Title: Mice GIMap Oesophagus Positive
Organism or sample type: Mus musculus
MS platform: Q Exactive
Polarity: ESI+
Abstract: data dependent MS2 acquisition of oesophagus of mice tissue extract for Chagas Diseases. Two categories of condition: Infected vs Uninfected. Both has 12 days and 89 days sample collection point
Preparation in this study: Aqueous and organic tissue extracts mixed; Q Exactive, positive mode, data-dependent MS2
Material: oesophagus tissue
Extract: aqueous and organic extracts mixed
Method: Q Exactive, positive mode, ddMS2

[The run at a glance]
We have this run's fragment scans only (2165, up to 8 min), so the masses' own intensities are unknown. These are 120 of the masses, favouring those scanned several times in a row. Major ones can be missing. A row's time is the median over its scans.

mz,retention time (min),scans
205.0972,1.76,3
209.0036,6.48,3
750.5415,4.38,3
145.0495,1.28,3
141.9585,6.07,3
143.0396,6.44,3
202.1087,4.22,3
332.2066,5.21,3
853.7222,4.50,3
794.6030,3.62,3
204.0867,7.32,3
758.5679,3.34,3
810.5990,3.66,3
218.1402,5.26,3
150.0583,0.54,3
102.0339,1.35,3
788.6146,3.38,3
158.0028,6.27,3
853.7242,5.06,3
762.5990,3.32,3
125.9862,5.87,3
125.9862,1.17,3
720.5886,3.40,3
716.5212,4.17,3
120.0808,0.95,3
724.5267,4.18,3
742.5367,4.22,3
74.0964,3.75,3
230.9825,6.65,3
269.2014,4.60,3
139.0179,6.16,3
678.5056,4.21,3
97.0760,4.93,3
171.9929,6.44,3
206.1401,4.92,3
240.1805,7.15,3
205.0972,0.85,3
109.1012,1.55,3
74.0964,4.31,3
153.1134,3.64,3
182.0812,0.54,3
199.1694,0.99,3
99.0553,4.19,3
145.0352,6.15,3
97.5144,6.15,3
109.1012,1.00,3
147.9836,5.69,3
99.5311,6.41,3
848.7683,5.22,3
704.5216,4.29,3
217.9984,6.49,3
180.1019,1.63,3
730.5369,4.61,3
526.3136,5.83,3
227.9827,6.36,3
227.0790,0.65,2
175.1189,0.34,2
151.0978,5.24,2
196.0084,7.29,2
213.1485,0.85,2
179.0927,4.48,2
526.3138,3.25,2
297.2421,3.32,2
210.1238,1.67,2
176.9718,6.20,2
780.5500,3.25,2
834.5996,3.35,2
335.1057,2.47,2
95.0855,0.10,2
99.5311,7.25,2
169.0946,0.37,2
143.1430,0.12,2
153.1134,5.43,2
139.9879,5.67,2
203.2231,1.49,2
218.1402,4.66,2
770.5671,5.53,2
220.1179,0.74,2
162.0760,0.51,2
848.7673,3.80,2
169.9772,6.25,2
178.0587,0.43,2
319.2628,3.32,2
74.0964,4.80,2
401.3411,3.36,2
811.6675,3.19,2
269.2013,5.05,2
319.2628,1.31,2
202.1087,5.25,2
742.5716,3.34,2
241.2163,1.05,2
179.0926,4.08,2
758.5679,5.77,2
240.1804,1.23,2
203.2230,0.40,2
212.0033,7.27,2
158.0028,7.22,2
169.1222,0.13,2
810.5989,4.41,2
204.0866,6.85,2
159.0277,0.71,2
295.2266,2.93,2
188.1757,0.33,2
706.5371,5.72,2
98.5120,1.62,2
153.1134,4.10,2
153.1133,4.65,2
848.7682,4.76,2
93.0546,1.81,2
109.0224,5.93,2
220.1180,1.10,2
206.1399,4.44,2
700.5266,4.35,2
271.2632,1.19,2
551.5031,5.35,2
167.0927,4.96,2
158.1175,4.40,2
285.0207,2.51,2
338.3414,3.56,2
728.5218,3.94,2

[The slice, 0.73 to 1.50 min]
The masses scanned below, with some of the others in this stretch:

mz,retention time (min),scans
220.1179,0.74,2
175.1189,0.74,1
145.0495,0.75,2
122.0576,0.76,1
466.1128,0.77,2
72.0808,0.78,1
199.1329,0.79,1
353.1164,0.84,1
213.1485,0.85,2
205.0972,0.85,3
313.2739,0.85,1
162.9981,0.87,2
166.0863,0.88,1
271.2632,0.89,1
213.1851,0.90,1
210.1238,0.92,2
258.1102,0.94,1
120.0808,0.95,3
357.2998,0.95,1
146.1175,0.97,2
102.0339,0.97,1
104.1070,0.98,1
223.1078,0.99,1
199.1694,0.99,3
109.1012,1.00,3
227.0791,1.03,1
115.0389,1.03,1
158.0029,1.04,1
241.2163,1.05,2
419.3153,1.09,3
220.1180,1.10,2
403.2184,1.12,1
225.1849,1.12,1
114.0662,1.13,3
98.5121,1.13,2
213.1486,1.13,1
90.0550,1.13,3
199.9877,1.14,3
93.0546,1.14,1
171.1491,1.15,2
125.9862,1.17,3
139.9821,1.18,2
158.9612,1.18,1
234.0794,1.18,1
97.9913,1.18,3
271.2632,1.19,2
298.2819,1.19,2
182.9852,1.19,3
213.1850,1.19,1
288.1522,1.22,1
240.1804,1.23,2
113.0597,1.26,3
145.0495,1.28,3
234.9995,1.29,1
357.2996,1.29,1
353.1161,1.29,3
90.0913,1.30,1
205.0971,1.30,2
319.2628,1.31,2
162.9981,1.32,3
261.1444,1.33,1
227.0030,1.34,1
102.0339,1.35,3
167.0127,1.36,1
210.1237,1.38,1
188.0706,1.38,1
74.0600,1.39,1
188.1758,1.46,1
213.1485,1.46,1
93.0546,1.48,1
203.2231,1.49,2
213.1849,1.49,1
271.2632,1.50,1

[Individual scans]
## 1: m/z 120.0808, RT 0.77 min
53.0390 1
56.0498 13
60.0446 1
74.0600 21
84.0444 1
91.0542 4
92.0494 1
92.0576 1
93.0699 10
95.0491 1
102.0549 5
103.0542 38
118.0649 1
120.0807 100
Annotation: The ion is C8H10N+.
Fragment ions: 120.0807 precursor; 103.0542 C8H7+ (NH3 lost); 93.0699 C7H9+ (HCN lost); 91.0542 C7H7+ (CH3N lost); 56.0498 C3H6N+ (C5H4 lost)

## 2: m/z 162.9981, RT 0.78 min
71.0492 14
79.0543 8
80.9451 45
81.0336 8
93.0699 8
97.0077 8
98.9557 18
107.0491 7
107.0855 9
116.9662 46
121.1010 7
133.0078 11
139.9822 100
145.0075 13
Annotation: Likely inorganic or metal-containing ion. This scan alone may not settle the call.

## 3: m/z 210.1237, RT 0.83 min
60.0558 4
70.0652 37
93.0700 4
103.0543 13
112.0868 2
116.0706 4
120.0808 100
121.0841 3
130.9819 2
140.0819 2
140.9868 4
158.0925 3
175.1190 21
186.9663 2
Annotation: Candidate ion formulas, none certain: C10H16N3O2+ 0.49. By mass alone: 120.0808 C8H10N+, 103.0543 C8H7+, 70.0652 C4H8N+.

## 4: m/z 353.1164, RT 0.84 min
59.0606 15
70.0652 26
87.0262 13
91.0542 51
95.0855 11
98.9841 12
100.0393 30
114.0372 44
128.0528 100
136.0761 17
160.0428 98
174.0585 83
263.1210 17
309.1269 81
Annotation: [M+H]+ of C16H20N2O5S; best candidate, uncertain: Benzylpenicilloic acid, CC1(C)SC(C(NC(=O)Cc2ccccc2)C(=O)O)NC1C(=O)O. Likely class: Carboxylic acids and derivatives.
Candidates for C16H20N2O5S [M+H]+, with the chance of each: 0.69 Benzylpenicilloic acid, CC1(C)SC(C(NC(=O)Cc2ccccc2)C(=O)O)NC1C(=O)O; 0.07 CC1(C)C(C(=O)O)N2C(=O)C(NC(=O)Cc3ccccc3)C2[SH]1O; 0.24 something else
Fragment ions: 309.1269 C15H21N2O3S+ (CO2 lost); 263.1210 C14H19N2OS+ (C2H2O4 lost); 174.0585 C7H12NO2S+; 160.0428 C6H10NO2S+; 136.0761 C8H10NO+; 128.0528 C6H10NS+; 114.0372 C5H8NS+; 100.0393 C4H6NO2+; 95.0855 C7H11+; 91.0542 C7H7+; 87.0262 C4H7S+; 70.0652 C4H8N+; 59.0606 C2H7N2+

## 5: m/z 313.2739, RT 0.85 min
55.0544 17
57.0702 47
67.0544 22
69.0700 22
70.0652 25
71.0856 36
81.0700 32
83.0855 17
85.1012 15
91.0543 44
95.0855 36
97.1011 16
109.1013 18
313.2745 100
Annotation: By mass alone: 109.1013 C8H13+, 97.1011 C7H13+, 95.0855 C7H11+, 91.0543 C7H7+, 85.1012 C6H13+, 83.0855 C6H11+, 81.0700 C6H9+, 71.0856 C5H11+, 70.0652 C4H8N+, 69.0700 C5H9+, 67.0544 C5H7+, 57.0702 C4H9+, 55.0544 C4H7+.

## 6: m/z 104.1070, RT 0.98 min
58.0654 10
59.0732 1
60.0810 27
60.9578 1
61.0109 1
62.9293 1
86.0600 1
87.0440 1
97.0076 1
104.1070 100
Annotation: The ion is C5H14NO+. Likely class: Organonitrogen compounds. May be an in-source fragment.
Fragment ions: 104.1070 precursor; 60.0810 C3H10N+ (C2H4O lost); 58.0654 C3H8N+ (C2H6O lost)

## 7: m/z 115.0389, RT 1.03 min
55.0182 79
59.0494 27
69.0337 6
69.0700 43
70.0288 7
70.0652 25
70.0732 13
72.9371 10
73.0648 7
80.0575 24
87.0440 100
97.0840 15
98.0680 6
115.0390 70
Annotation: Mass differences fit CO to 87.0440, C2H4O2 to 55.0182. By mass alone: 87.0440 C4H7O2+, 70.0288 C3H4NO+, 69.0337 C4H5O+, 59.0494 C3H7O+, 55.0182 C3H3O+.

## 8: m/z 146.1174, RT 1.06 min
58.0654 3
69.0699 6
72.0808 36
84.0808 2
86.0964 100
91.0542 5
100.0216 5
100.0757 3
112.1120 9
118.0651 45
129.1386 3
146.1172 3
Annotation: The ion is C7H16NO2+.
Fragment ions: 146.1172 precursor; 86.0964 C5H12N+ (C2H4O2 lost); 72.0808 C4H10N+ (C3H6O2 lost); 69.0699 C5H9+ (C2H7NO2 lost)

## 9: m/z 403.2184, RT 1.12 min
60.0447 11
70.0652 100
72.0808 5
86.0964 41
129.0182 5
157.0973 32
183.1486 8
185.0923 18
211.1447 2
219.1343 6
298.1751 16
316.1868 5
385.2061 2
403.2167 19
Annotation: Ion C17H31N4O7+, likely [M+H]+ of C17H30N4O7; structure open. Likely class: Polypeptides.
Candidates for C17H30N4O7 [M+H]+, with the chance of each: 0.10 CCC(C)C(NC(=O)C1CCCN1C(=O)C(N)CO)C(=O)NC(CO)C(=O)O (in silico); 0.09 CC(C)CC(NC(=O)C1CCCN1C(=O)C(N)CO)C(=O)NC(CO)C(=O)O (in silico); 0.81 something else
Fragment ions: 403.2167 precursor; 316.1868 C14H26N3O5+ (C3H5NO2 lost); 298.1751 C14H24N3O4+; 219.1343 C9H19N2O4+; 185.0923 C8H13N2O3+; 183.1486 C10H19N2O+; 157.0973 C7H13N2O2+; 129.0182 C5H5O4+; 86.0964 C5H12N+; 72.0808 C4H10N+; 70.0652 C4H8N+; 60.0447 C2H6NO+

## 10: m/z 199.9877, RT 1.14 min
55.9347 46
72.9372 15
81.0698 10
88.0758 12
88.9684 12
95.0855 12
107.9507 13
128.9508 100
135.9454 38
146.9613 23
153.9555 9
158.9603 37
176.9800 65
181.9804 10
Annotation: Likely inorganic or metal-containing ion.

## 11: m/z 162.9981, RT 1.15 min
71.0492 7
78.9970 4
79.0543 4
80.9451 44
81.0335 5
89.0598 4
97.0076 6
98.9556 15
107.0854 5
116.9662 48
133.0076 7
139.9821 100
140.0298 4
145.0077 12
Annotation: Likely inorganic or metal-containing ion. This scan alone may not settle the call.

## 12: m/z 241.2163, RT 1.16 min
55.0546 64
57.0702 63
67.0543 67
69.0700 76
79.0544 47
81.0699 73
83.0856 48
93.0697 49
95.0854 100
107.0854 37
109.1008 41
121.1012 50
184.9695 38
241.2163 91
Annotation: By mass alone: 109.1008 C8H13+, 95.0854 C7H11+, 83.0856 C6H11+, 81.0699 C6H9+, 69.0700 C5H9+, 67.0543 C5H7+, 57.0702 C4H9+, 55.0546 C4H7+.

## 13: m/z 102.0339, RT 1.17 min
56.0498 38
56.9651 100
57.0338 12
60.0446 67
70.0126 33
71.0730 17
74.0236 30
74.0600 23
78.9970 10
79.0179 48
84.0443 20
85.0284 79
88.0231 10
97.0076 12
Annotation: No annotation.

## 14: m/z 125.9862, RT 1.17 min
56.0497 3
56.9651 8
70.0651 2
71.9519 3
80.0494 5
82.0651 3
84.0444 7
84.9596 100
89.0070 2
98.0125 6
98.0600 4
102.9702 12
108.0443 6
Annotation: Likely calcium adduct ion: CaC3H4NO2+.

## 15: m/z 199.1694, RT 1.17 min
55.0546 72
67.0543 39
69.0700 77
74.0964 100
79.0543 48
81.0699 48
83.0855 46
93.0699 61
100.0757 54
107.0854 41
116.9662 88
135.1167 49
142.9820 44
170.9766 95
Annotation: Ion C12H23O2+, likely [M+H]+ of C12H22O2; structure open.
Fragment ions: 135.1167 C10H15+; 107.0854 C8H11+; 93.0699 C7H9+; 83.0855 C6H11+; 81.0699 C6H9+; 79.0543 C6H7+; 69.0700 C5H9+; 67.0543 C5H7+; 55.0546 C4H7+

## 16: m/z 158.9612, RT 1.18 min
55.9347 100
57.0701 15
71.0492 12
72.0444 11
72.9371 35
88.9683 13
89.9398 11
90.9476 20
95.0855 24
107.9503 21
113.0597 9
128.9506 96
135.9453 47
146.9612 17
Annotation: Likely inorganic or metal-containing ion.

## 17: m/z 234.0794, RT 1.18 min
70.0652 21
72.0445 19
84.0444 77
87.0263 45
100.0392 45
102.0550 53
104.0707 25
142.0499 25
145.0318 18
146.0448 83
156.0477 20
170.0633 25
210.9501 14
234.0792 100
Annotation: Best ion formula, uncertain: C9H16NO4S+.
Fragment ions: 234.0792 precursor; 170.0633 C8H12NOS+ (CH2O2 + H2O lost); 156.0477 C7H10NOS+ (C2H6O3 lost); 146.0448 C5H8NO4+ (C4H8S lost); 145.0318 C6H9O2S+ (C3H7NO2 lost); 142.0499 C6H8NO3+ (C3H8OS lost); 104.0707 C4H10NO2+; 102.0550 C4H8NO2+; 100.0392 C4H6NO2+; 87.0263 C4H7S+; 84.0444 C4H6NO+; 72.0445 C3H6NO+; 70.0652 C4H8N+

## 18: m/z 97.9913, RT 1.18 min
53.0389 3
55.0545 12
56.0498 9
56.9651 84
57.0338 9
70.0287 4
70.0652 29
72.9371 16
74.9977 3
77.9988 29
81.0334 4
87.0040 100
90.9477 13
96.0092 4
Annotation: Likely magnesium adduct ion: MgC2H4NS+.

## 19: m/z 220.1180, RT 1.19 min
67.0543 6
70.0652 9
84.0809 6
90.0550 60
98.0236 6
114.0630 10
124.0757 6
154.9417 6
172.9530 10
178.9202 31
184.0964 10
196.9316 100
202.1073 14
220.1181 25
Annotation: [M+H]+ of C9H17NO5; best candidate, uncertain: pantothenic acid, CC(C)(CO)C(O)C(=O)NCCC(=O)O.

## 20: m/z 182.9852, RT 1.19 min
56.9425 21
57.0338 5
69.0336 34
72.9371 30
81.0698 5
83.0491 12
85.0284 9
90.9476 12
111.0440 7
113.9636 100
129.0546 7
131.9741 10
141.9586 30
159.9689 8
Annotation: Likely inorganic or metal-containing ion.

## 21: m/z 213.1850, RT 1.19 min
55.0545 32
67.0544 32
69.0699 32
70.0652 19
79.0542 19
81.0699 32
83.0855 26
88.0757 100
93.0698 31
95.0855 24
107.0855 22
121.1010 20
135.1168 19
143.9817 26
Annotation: By mass alone: 95.0855 C7H11+, 83.0855 C6H11+, 81.0699 C6H9+, 69.0699 C5H9+, 67.0544 C5H7+, 55.0545 C4H7+.

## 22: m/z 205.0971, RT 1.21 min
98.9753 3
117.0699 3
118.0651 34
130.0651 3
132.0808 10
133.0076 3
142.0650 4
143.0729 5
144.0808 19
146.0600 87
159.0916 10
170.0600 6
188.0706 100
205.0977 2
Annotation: Putatively Tryptophan (C11H12N2O2, [M+H]+): NC(Cc1c[nH]c2ccccc12)C(=O)O. Belongs to Organoheterocyclic compounds > Indoles and derivatives.
Fragment ions: 205.0977 precursor; 188.0706 C11H10NO2+ (NH3 lost); 170.0600 C11H8NO+ (H2O + NH3 lost); 159.0916 C10H11N2+ tryptophan immonium; 146.0600 C9H8NO+ (C2H5NO lost); 144.0808 C10H10N+ (CH3NO2 lost); 142.0650 C10H8N+ (CH5NO2 lost); 132.0808 C9H10N+ (*Cc1c[nH]c2ccccc12); 130.0651 C9H8N+ indolylmethyl (quinolinium); 118.0651 C8H8N+ (*c1c[nH]c2ccccc12); 117.0699 C9H9+ (C2H4N2O2 lost)

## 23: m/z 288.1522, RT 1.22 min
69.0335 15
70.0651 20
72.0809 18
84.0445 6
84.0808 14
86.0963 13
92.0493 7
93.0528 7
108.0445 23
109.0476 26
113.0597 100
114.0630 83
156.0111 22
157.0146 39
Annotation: By mass alone: 92.0493 C6H6N+, 86.0963 C5H12N+, 84.0808 C5H10N+, 84.0445 C4H6NO+, 72.0809 C4H10N+, 70.0651 C4H8N+, 69.0335 C4H5O+.

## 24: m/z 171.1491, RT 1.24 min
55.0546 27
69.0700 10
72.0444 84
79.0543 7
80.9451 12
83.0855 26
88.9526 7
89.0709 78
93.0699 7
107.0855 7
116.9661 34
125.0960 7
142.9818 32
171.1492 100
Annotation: Ion C9H19N2O+, likely [M+H]+ of C9H18N2O; structure open.
Candidates for C9H18N2O [M+H]+, with the chance of each: 0.13 3-Cyclohexyl-1,1-dimethylurea, CN(C)C(=O)NC1CCCCC1; 0.87 something else
Fragment ions: 171.1492 precursor; 125.0960 C8H13O+ (CH6N2 lost); 107.0855 C8H11+; 93.0699 C7H9+; 89.0709 C3H9N2O+ (C6H10 lost); 83.0855 C6H11+ (C3H8N2O lost); 79.0543 C6H7+; 72.0444 C3H6NO+ (C6H13N lost); 69.0700 C5H9+; 55.0546 C4H7+

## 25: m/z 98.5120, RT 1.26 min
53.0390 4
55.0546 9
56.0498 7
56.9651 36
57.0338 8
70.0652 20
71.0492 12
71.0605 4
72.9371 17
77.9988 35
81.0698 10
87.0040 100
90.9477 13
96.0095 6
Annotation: No confident match or formula.

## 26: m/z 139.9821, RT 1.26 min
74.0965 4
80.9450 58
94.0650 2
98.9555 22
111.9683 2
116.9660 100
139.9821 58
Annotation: Likely inorganic or metal-containing ion.

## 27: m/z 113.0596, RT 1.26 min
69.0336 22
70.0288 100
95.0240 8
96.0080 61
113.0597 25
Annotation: Ion C6H9O2+, likely [M+H]+ of C6H8O2; structure open.

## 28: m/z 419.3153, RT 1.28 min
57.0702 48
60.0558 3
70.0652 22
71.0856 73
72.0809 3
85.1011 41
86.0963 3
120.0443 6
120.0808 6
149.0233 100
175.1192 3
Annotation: By mass alone: 120.0808 C8H10N+, 85.1011 C6H13+, 71.0856 C5H11+, 70.0652 C4H8N+, 57.0702 C4H9+.

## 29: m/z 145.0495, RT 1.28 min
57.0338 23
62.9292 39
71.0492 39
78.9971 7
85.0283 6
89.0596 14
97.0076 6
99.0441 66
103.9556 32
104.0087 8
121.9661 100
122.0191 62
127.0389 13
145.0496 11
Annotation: The ion is C6H9O4+. May be an in-source fragment. Some main peaks are unassigned, so the spectrum may be mixed.

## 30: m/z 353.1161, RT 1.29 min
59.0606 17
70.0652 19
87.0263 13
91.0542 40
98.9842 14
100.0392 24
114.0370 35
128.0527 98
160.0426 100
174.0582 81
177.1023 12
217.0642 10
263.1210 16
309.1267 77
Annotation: [M+H]+ of C16H20N2O5S; best candidate, uncertain: Benzylpenicilloic acid, CC1(C)SC(C(NC(=O)Cc2ccccc2)C(=O)O)NC1C(=O)O. Likely class: Carboxylic acids and derivatives.
Candidates for C16H20N2O5S [M+H]+, with the chance of each: 0.69 Benzylpenicilloic acid, CC1(C)SC(C(NC(=O)Cc2ccccc2)C(=O)O)NC1C(=O)O; 0.07 CC1(C)C(C(=O)O)N2C(=O)C(NC(=O)Cc3ccccc3)C2[SH]1O; 0.24 something else
Fragment ions: 309.1267 C15H21N2O3S+ (CO2 lost); 263.1210 C14H19N2OS+ (C2H2O4 lost); 217.0642 C8H13N2O3S+; 177.1023 C10H13N2O+; 174.0582 C7H12NO2S+; 160.0426 C6H10NO2S+; 128.0527 C6H10NS+; 114.0370 C5H8NS+; 100.0392 C4H6NO2+; 91.0542 C7H7+; 87.0263 C4H7S+; 70.0652 C4H8N+; 59.0606 C2H7N2+

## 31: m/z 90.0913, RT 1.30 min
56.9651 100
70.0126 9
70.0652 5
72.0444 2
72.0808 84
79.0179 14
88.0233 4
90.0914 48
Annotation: The ion is C4H12NO+.

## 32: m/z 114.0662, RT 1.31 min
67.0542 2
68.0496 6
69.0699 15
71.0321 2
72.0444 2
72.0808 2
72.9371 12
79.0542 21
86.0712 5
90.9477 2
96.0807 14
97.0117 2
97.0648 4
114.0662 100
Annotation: The ion is C4H8N3O+.

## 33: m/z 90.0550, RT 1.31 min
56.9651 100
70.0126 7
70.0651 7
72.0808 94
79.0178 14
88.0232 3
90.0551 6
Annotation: The ion is C3H8NO2+. Some main peaks are unassigned, so the spectrum may be mixed.

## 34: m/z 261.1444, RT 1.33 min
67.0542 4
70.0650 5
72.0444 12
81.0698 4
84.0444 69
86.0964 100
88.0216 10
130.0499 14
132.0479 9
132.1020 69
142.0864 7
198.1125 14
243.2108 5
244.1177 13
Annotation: [M+H]+ of C11H20N2O5. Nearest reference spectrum gamma-Glutamylleucine, CC(C)CC(N=C(O)CCC(N)C(=O)O)C(=O)O; the fit is partial, so an isomer is as likely. Compound class: Organic acids and derivatives / Carboxylic acids and derivatives.
Fragment ions: 244.1177 C11H18NO5+ (NH3 lost); 198.1125 C10H16NO3+ (CH5NO2 lost); 132.1020 C6H14NO2+; 130.0499 C5H8NO3+; 86.0964 C5H12N+; 84.0444 C4H6NO+

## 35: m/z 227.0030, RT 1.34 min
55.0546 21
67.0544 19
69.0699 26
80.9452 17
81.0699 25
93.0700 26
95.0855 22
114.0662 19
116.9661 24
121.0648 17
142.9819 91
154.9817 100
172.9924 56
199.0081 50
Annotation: Mass differences fit CO to 199.0081, C6H10O4 to 80.9452.

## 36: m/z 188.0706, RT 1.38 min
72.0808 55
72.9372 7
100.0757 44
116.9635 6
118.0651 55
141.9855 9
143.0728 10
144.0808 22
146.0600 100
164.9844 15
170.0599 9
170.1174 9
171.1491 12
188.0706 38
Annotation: Comes out with scan 22, and the two masses fit one molecule, C11H12N2O2, as [M+H]+ there and [M+H-NH3]+ here. So this ion is probably C11H10NO2+.
Fragment ions: 188.0706 precursor; 170.0599 C11H8NO+ (H2O lost); 146.0600 C9H8NO+ (C2H2O lost); 144.0808 C10H10N+ (CO2 lost); 118.0651 C8H8N+ (C3H2O2 lost)

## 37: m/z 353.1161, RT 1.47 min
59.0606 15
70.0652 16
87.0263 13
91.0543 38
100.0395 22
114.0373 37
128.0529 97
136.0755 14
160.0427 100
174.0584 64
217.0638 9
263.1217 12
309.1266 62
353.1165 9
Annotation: [M+H]+ of C16H20N2O5S; best candidate, uncertain: Benzylpenicilloic acid, CC1(C)SC(C(NC(=O)Cc2ccccc2)C(=O)O)NC1C(=O)O. Likely class: Carboxylic acids and derivatives.
Candidates for C16H20N2O5S [M+H]+, with the chance of each: 0.69 Benzylpenicilloic acid, CC1(C)SC(C(NC(=O)Cc2ccccc2)C(=O)O)NC1C(=O)O; 0.07 CC1(C)C(C(=O)O)N2C(=O)C(NC(=O)Cc3ccccc3)C2[SH]1O; 0.24 something else
Fragment ions: 353.1165 precursor; 309.1266 C15H21N2O3S+ (CO2 lost); 263.1217 C14H19N2OS+ (C2H2O4 lost); 217.0638 C8H13N2O3S+; 174.0584 C7H12NO2S+; 160.0427 C6H10NO2S+; 136.0755 C8H10NO+; 128.0529 C6H10NS+; 114.0373 C5H8NS+; 100.0395 C4H6NO2+; 91.0543 C7H7+; 87.0263 C4H7S+; 70.0652 C4H8N+; 59.0606 C2H7N2+

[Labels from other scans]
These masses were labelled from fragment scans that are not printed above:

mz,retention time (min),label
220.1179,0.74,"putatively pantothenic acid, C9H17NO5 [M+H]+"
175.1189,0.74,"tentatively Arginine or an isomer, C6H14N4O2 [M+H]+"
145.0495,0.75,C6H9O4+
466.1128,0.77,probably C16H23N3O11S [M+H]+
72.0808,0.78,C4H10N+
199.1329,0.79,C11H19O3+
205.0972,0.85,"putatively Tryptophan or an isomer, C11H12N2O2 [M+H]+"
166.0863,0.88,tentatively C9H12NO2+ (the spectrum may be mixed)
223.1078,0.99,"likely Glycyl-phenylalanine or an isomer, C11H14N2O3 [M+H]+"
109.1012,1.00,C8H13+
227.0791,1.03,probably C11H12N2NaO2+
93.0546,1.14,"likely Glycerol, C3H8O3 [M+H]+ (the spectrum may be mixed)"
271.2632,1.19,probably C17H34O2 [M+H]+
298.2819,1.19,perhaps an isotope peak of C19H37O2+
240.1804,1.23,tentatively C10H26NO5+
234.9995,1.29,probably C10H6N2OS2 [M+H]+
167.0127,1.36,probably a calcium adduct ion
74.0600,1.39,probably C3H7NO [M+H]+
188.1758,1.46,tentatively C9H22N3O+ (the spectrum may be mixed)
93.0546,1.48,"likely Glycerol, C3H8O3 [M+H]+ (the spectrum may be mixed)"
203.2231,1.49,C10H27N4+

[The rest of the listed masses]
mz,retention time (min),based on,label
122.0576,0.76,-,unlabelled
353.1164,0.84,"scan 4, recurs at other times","tentatively Benzylpenicilloic acid, C16H20N2O5S [M+H]+ (perhaps background, or a peak's tail)"
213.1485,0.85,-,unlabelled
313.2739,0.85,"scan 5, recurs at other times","unlabelled (perhaps background, or a peak's tail)"
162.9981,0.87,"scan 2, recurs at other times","probably an inorganic or metal-containing ion (perhaps background, or a peak's tail)"
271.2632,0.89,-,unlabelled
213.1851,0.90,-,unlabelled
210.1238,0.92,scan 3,unlabelled
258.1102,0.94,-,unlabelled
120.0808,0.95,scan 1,C8H10N+
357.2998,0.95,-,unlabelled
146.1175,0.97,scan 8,C7H16NO2+
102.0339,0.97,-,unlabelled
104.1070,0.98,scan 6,C5H14NO+
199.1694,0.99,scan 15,probably C12H22O2 [M+H]+
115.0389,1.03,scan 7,unlabelled
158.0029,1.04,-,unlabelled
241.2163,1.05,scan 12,unlabelled
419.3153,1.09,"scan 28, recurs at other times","unlabelled (perhaps background, or a peak's tail)"
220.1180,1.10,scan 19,"tentatively pantothenic acid, C9H17NO5 [M+H]+"
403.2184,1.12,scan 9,probably C17H30N4O7 [M+H]+
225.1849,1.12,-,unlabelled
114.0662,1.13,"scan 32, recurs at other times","probably C4H8N3O+ (perhaps background, or a peak's tail)"
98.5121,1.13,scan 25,unlabelled
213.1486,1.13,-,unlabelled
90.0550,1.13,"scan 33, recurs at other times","probably C3H8NO2+ (the spectrum may be mixed) (perhaps background, or a peak's tail)"
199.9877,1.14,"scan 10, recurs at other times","probably an inorganic or metal-containing ion (perhaps background, or a peak's tail)"
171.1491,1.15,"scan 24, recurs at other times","probably C9H18N2O [M+H]+ (perhaps background, or a peak's tail)"
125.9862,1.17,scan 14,probably a calcium adduct ion
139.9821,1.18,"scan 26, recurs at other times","probably an inorganic or metal-containing ion (perhaps background, or a peak's tail)"
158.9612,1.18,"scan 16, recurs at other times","probably an inorganic or metal-containing ion (perhaps background, or a peak's tail)"
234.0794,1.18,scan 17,tentatively C9H16NO4S+
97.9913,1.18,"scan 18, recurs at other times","probably a magnesium adduct ion (perhaps background, or a peak's tail)"
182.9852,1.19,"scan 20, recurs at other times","probably an inorganic or metal-containing ion (perhaps background, or a peak's tail)"
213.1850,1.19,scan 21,unlabelled
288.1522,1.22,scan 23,unlabelled
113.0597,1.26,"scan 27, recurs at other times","probably C6H8O2 [M+H]+ (perhaps background, or a peak's tail)"
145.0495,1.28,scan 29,probably C6H9O4+ (the spectrum may be mixed)
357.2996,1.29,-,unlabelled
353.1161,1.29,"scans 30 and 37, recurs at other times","tentatively Benzylpenicilloic acid, C16H20N2O5S [M+H]+ (perhaps background, or a peak's tail)"
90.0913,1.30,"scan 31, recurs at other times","probably C4H12NO+ (perhaps background, or a peak's tail)"
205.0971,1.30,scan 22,"putatively Tryptophan, C11H12N2O2 [M+H]+"
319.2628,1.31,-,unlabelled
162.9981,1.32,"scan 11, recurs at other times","probably an inorganic or metal-containing ion (perhaps background, or a peak's tail)"
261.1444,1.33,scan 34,"tentatively gamma-Glutamylleucine or an isomer, C11H20N2O5 [M+H]+"
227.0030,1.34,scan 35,unlabelled
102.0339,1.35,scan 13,unlabelled
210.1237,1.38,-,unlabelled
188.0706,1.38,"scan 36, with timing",probably [M+H-NH3]+ of the molecule that gives 205.0971 (putatively Tryptophan)
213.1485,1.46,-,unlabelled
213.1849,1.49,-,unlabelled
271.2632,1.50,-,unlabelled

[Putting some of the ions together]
- At 1.30 min, 2 masses probably come from one molecule, putatively Tryptophan (C11H12N2O2): 205.0971 [M+H]+ and 188.0706 [M+H-NH3]+.